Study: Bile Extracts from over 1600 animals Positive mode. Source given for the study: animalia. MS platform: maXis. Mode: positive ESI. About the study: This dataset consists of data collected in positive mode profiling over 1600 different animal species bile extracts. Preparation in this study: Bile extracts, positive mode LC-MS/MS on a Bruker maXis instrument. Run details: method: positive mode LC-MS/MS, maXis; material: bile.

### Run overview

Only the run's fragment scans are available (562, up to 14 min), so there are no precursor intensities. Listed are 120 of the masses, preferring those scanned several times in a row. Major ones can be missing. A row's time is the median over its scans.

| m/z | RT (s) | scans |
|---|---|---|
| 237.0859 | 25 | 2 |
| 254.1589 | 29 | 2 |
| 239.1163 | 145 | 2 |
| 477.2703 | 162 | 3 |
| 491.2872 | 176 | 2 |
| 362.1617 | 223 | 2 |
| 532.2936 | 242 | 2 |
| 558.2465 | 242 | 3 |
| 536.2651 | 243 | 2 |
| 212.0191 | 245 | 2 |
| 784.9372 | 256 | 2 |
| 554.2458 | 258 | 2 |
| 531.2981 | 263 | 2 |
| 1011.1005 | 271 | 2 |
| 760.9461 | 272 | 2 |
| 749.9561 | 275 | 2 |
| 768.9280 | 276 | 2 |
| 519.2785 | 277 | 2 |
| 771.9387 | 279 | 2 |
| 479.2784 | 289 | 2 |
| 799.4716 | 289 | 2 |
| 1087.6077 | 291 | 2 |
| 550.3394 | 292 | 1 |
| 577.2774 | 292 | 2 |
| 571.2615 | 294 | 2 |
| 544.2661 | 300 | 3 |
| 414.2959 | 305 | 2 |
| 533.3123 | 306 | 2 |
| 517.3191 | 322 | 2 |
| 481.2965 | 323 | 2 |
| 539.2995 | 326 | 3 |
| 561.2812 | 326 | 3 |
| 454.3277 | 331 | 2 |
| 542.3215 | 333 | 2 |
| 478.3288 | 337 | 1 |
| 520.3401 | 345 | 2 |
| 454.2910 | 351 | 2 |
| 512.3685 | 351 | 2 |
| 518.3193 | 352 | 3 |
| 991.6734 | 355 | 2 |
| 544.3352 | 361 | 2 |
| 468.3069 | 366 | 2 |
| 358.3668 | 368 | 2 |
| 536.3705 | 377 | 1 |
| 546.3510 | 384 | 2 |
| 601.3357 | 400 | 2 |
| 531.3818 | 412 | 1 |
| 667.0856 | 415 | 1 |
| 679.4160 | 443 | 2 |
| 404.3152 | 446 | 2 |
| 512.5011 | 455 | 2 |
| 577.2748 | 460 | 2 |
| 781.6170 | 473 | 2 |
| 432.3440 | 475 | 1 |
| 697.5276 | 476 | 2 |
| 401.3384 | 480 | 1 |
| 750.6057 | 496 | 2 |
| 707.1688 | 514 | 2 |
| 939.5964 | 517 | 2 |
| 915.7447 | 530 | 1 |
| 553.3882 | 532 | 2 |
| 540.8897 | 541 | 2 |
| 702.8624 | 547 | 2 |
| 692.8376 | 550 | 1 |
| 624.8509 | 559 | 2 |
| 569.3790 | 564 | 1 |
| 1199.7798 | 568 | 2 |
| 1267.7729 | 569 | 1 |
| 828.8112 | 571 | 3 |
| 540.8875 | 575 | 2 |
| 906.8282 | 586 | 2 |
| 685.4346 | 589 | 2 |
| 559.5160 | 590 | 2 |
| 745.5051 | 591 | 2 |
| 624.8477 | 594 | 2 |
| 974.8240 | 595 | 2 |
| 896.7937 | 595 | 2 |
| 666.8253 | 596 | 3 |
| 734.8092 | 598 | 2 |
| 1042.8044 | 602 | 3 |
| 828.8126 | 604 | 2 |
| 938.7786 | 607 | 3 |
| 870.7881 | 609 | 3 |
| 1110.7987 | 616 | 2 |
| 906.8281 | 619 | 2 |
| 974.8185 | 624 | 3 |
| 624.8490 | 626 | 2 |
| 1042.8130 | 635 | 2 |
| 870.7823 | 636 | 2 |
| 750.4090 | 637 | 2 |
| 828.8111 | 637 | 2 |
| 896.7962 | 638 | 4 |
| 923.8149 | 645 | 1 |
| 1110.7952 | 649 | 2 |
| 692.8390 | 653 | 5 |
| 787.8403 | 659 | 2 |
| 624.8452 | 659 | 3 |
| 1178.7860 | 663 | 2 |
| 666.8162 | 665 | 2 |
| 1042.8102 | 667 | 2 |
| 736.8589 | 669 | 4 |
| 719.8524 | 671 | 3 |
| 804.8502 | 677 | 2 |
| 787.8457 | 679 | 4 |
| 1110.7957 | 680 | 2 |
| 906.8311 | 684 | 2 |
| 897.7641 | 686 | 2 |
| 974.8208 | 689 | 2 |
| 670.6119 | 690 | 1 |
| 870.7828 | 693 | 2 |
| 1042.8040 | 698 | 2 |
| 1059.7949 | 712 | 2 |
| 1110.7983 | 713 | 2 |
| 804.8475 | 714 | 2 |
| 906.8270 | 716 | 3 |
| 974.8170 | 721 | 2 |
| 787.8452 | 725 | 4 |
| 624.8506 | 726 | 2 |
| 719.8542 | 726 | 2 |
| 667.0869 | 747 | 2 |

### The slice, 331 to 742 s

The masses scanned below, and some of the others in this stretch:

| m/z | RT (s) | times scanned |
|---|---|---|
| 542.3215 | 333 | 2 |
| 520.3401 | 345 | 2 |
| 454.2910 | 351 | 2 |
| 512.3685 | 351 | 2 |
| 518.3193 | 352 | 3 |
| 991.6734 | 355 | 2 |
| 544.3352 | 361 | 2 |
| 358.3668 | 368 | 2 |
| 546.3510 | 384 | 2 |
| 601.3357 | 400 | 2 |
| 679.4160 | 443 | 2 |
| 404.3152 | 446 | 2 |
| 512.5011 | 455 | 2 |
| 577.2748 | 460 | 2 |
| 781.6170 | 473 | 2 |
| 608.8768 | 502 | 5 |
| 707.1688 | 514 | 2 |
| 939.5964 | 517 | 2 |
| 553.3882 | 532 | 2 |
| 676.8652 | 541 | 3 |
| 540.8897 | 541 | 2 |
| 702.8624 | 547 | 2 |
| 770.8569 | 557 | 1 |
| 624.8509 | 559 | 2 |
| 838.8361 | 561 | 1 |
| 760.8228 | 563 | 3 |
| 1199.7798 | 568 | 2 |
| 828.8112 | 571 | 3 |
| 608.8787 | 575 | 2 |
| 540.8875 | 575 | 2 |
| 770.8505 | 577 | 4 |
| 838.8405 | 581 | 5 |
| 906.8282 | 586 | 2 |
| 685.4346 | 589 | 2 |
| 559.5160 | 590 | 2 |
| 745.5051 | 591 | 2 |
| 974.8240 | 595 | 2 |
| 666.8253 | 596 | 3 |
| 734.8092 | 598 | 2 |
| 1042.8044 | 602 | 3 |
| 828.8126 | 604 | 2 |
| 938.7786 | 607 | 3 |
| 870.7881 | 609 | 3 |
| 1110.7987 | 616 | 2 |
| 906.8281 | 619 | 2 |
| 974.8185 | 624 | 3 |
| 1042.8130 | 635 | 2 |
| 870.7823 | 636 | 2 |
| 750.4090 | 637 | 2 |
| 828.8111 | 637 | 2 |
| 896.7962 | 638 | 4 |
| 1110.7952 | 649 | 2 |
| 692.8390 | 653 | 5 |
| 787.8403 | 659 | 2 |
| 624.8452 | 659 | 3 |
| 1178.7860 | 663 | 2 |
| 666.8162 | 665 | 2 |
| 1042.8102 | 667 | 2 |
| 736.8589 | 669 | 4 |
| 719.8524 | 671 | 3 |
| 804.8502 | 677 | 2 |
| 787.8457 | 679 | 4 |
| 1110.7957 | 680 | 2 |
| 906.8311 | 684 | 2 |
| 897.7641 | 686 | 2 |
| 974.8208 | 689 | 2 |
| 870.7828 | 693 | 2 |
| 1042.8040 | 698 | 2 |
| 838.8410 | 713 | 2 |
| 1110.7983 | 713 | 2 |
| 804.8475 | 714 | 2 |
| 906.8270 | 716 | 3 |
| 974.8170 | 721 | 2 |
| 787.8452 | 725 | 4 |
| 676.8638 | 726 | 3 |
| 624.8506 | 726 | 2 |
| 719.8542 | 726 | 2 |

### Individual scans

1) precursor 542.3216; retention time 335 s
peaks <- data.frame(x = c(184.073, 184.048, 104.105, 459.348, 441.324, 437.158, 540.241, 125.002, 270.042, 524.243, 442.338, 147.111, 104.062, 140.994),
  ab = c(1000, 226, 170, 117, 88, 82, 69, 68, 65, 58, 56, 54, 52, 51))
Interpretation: Composition C28H49NO7P+; not identified further.

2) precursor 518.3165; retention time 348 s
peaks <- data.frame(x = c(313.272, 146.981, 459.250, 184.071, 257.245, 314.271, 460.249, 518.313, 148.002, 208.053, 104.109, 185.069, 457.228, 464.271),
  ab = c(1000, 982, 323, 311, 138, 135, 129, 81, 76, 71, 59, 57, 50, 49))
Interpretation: Tentatively the lipid LPC 16:0 (C24H50NO7P, [M+Na]+). (p = 0.59).
Peak assignments: 146.981 C2H5NaO4P+; 257.245 C16H33O2+; 313.272 C19H37O3+; 464.271 C20H44NNaO7P+ (C4H6 lost); 518.313 precursor

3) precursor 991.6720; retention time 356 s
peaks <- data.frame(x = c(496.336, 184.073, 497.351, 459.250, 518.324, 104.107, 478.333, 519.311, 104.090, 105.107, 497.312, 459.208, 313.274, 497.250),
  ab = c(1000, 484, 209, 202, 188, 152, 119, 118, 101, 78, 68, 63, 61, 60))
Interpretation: Composition C48H101N2O14P2+; not identified further. This scan alone may not settle the call. (p = 0.95).
Peak assignments: 104.107 C5H14NO+; 184.073 C5H15NO4P+; 496.336 C24H51NO7P+; 518.324 C33H44NO4+

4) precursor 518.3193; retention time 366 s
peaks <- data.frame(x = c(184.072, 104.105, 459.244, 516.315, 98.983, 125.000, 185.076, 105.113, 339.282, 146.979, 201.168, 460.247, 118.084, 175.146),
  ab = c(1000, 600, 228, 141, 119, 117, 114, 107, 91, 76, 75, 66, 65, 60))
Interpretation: Best ion formula, uncertain: C24H50NNaO7P+. This scan alone may not settle the call. (p = 0.85).
Peak assignments: 459.244 C21H41NaO7P+ (C3H9N lost)

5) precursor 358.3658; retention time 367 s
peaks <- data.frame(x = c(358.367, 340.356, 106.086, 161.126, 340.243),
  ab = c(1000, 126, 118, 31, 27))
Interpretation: Composition C22H48NO2+; not identified further. (p = 1.00).
Chance of each structure: behenic-acid, CCCCCCCCCCCCCCCCCCCCCC(=O)O as [M+NH4]+, p=0.27; Stearyldiethanolamine, CCCCCCCCCCCCCCCCCCN(CCO)CCO as [M+H]+, p=0.05; something else, p=0.68
Peak assignments: 106.086 C4H12NO2+; 340.356 C22H46NO+ (H2O lost); 358.367 precursor

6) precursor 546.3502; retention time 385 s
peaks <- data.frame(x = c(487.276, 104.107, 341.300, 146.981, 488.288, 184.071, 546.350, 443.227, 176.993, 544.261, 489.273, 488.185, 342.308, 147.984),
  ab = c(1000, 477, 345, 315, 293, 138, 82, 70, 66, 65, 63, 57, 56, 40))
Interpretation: Tentatively the lipid LPC 18:0 (C26H54NO7P, [M+Na]+). This scan alone may not settle the call. (p = 0.70).
Peak assignments: 104.107 C5H14NO+; 146.981 C2H5NaO4P+; 487.276 C23H45NaO7P+ (C3H9N lost); 546.350 precursor

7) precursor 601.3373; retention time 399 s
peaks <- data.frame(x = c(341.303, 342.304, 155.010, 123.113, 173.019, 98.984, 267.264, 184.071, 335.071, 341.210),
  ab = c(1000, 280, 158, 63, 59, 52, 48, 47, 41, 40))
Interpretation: Likely the lipid LPI 18:0 (C27H53O12P, [M+H]+). (p = 0.76).
Peak assignments: 98.984 H4O4P+; 155.010 C3H8O5P+; 335.071 C9H20O11P+; 341.303 C21H41O3+

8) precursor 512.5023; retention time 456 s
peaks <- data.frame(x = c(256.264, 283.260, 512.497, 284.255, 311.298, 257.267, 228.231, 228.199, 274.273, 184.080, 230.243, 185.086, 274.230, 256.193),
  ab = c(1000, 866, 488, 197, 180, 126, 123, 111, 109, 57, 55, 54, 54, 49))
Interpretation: Composition C32H66NO3+; not identified further. This scan alone may not settle the call.

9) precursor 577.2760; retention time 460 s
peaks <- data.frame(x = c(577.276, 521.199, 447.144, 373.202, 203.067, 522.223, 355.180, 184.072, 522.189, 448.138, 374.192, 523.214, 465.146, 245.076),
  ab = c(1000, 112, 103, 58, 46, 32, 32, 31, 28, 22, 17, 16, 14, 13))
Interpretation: Composition C32H42NaO8+; not identified further. This scan alone may not settle the call.

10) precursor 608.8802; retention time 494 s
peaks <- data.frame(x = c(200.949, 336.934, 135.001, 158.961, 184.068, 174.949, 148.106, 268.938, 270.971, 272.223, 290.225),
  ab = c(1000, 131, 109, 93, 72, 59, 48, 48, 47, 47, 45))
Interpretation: Reads as inorganic or metal-containing ion. (p = 0.80)

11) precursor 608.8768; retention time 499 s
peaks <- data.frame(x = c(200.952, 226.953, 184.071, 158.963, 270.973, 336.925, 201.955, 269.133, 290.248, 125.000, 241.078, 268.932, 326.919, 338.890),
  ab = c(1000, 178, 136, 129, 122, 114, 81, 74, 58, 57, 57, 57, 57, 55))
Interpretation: Reads as inorganic or metal-containing ion. (p = 0.80)

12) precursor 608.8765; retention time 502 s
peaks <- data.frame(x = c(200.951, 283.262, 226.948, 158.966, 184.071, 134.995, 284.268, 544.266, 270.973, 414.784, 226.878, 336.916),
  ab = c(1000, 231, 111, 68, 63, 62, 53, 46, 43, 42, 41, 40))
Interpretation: Reads as inorganic or metal-containing ion. (p = 0.80)

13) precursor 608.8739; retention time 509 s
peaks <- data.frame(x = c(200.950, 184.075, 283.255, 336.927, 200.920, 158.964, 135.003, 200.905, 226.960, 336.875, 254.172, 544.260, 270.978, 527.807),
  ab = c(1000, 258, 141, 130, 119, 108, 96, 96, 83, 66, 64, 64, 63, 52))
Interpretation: Reads as inorganic or metal-containing ion. This scan alone may not settle the call. (p = 0.78)

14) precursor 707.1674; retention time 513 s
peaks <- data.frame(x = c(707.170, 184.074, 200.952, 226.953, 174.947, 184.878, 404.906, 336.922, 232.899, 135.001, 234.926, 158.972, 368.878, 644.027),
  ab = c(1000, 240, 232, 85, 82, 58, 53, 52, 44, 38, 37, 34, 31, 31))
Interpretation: Reads as siloxane background ion. This scan alone may not settle the call. (p = 0.93)

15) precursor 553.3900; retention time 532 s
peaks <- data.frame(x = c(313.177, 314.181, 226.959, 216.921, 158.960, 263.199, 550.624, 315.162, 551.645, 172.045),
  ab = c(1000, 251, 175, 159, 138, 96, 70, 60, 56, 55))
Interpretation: Best ion formula, uncertain: C30H58NaO5S+. This scan alone may not settle the call. (p = 0.67).
Chance of each structure for C30H58O5S [M+Na]+: Didodecyl 3,3'-sulphinylbispropionate, CCCCCCCCCCCCOC(=O)CC[S+]([O-])CCC(=O)OCCCCCCCCCCCC, p=0.24; something else, p=0.76
Peak assignments: 263.199 C17H27O2+; 313.177 C15H30NaO3S+; 315.162 C16H27O4S+

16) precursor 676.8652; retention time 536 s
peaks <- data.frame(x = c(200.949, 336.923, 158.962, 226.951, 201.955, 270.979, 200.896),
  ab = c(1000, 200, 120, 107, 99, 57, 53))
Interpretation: Reads as inorganic or metal-containing ion. (p = 0.80)

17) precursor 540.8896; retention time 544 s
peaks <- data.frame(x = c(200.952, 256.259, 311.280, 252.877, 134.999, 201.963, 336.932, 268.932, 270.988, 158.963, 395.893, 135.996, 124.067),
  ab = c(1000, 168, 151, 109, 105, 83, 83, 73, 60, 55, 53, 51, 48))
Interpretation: Reads as inorganic or metal-containing ion. (p = 0.80)

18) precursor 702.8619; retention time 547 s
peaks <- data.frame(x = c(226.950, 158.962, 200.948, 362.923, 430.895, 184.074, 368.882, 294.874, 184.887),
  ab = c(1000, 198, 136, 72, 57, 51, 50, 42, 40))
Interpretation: Reads as salt cluster ion. (p = 0.64)

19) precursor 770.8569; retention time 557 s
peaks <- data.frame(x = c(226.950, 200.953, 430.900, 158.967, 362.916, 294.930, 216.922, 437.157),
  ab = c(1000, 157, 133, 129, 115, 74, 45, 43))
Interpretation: Reads as salt cluster ion (C11H7O18F6Na10+). (p = 0.90)

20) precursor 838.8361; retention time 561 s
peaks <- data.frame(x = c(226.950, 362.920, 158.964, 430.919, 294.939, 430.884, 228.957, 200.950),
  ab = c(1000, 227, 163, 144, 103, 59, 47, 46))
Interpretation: Reads as salt cluster ion. (p = 0.89)

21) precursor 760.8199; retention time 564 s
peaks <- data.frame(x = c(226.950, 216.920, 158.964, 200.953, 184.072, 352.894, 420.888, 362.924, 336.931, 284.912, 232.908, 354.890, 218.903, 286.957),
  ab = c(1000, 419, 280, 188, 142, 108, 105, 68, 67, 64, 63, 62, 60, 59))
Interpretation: Reads as salt cluster ion (C10H10O20ClNa12+). (p = 0.61)

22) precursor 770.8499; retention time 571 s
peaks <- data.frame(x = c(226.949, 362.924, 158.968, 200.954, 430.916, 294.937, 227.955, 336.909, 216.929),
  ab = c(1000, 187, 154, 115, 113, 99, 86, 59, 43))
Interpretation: Reads as salt cluster ion. (p = 0.90)

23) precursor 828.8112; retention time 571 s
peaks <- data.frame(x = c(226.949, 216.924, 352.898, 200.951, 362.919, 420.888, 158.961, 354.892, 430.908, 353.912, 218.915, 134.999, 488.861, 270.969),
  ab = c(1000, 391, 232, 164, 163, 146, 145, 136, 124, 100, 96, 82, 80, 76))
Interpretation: Reads as salt cluster ion (C11H11O22ClNa13+). (p = 0.53)

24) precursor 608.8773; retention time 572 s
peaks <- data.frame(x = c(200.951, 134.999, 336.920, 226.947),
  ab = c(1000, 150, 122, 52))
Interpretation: Reads as inorganic or metal-containing ion. (p = 0.80)

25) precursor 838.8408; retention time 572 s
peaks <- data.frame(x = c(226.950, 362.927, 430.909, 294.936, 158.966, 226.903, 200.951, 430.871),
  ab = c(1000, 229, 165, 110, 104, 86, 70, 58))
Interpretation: Reads as salt cluster ion. (p = 0.89)

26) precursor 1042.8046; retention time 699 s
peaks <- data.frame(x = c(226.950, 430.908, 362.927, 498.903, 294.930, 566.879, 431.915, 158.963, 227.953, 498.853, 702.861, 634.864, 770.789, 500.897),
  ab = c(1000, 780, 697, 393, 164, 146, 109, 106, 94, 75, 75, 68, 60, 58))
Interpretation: Reads as salt cluster ion. (p = 0.95)

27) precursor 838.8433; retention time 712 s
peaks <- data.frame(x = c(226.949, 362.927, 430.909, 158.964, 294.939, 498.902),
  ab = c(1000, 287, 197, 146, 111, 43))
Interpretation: Reads as salt cluster ion. (p = 0.89)

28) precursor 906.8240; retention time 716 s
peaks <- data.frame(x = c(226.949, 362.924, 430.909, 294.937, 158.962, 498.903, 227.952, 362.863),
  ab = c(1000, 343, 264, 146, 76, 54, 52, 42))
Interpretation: Reads as salt cluster ion. (p = 0.90)

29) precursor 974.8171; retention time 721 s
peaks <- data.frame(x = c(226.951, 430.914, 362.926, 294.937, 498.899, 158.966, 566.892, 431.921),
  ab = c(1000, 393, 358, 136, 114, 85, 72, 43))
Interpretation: Reads as salt cluster ion. (p = 0.65)

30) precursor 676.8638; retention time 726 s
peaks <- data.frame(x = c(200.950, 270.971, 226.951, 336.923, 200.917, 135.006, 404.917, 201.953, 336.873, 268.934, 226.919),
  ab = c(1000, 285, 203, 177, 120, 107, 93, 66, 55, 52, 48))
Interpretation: Reads as inorganic or metal-containing ion. (p = 0.80)

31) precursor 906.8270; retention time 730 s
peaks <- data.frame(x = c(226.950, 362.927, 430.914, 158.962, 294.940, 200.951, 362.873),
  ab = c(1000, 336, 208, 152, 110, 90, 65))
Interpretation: Reads as salt cluster ion. This scan alone may not settle the call. (p = 0.83)

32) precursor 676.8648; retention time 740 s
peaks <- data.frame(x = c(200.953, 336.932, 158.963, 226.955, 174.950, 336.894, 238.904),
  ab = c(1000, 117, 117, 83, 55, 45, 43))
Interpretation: Reads as inorganic or metal-containing ion. This scan alone may not settle the call. (p = 0.78)

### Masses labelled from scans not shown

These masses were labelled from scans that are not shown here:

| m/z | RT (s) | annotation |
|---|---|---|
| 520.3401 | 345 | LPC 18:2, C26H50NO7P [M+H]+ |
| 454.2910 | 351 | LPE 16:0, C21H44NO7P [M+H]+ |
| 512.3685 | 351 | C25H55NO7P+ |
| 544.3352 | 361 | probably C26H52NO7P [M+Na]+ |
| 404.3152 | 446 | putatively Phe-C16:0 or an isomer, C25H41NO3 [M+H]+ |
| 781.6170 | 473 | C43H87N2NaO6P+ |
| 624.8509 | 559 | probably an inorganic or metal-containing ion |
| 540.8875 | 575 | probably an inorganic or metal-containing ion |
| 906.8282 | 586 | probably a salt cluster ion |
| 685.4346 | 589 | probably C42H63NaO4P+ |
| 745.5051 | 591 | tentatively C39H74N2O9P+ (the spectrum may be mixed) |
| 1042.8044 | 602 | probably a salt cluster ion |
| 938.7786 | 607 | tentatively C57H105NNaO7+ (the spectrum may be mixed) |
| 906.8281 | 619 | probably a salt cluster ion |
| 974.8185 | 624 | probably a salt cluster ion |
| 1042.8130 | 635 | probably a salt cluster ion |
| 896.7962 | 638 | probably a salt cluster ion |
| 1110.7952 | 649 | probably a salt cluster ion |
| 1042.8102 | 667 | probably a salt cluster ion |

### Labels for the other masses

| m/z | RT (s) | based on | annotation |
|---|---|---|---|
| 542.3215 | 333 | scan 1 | probably C28H49NO7P+ |
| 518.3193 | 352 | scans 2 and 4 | tentatively LPC 16:0, C24H50NO7P [M+Na]+ |
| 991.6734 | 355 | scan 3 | probably C48H101N2O14P2+ |
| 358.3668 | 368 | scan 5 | C22H48NO2+ |
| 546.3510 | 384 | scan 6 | tentatively LPC 18:0, C26H54NO7P [M+Na]+ |
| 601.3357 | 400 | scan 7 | likely LPI 18:0, C27H53O12P [M+H]+ |
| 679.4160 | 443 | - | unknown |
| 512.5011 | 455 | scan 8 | probably C32H66NO3+ |
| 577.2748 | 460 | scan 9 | probably C32H42NaO8+ |
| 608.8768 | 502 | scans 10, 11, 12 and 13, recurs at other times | probably an inorganic or metal-containing ion (perhaps background, or a peak's tail) |
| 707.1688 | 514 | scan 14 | probably a siloxane background ion |
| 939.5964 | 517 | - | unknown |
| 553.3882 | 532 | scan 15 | tentatively C30H58NaO5S+ |
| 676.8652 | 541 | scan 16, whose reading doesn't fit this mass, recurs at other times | unknown (perhaps background, or a peak's tail) |
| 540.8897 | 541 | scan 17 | probably an inorganic or metal-containing ion |
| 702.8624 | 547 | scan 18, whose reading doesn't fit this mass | unknown |
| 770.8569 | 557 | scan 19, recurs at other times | probably a salt cluster ion (perhaps background, or a peak's tail) |
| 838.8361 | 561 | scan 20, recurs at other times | probably a salt cluster ion (perhaps background, or a peak's tail) |
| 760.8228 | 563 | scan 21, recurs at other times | probably a salt cluster ion (perhaps background, or a peak's tail) |
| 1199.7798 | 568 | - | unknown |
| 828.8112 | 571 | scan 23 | probably a salt cluster ion |
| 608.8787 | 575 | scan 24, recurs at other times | probably an inorganic or metal-containing ion (perhaps background, or a peak's tail) |
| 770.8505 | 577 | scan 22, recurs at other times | probably a salt cluster ion (perhaps background, or a peak's tail) |
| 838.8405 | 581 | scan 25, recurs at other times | probably a salt cluster ion (perhaps background, or a peak's tail) |
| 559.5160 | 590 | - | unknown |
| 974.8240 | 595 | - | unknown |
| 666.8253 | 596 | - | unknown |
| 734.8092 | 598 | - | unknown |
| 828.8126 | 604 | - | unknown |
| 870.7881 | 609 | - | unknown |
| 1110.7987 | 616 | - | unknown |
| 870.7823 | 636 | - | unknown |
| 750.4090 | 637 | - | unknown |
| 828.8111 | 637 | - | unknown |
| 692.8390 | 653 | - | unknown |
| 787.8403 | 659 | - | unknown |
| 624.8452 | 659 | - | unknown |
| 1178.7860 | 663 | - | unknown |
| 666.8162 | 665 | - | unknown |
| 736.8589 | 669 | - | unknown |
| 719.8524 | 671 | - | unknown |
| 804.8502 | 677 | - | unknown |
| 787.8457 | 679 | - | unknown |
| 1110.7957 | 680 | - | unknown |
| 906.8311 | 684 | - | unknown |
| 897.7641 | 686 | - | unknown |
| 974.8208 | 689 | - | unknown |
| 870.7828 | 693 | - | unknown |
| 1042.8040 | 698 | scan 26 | probably a salt cluster ion |
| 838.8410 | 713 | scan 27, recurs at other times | probably a salt cluster ion (perhaps background, or a peak's tail) |
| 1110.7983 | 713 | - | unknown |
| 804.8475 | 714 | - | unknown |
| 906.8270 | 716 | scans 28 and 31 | probably a salt cluster ion |
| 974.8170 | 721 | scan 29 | probably a salt cluster ion |
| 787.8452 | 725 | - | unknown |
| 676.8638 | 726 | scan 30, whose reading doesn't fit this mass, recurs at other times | unknown (perhaps background, or a peak's tail) |
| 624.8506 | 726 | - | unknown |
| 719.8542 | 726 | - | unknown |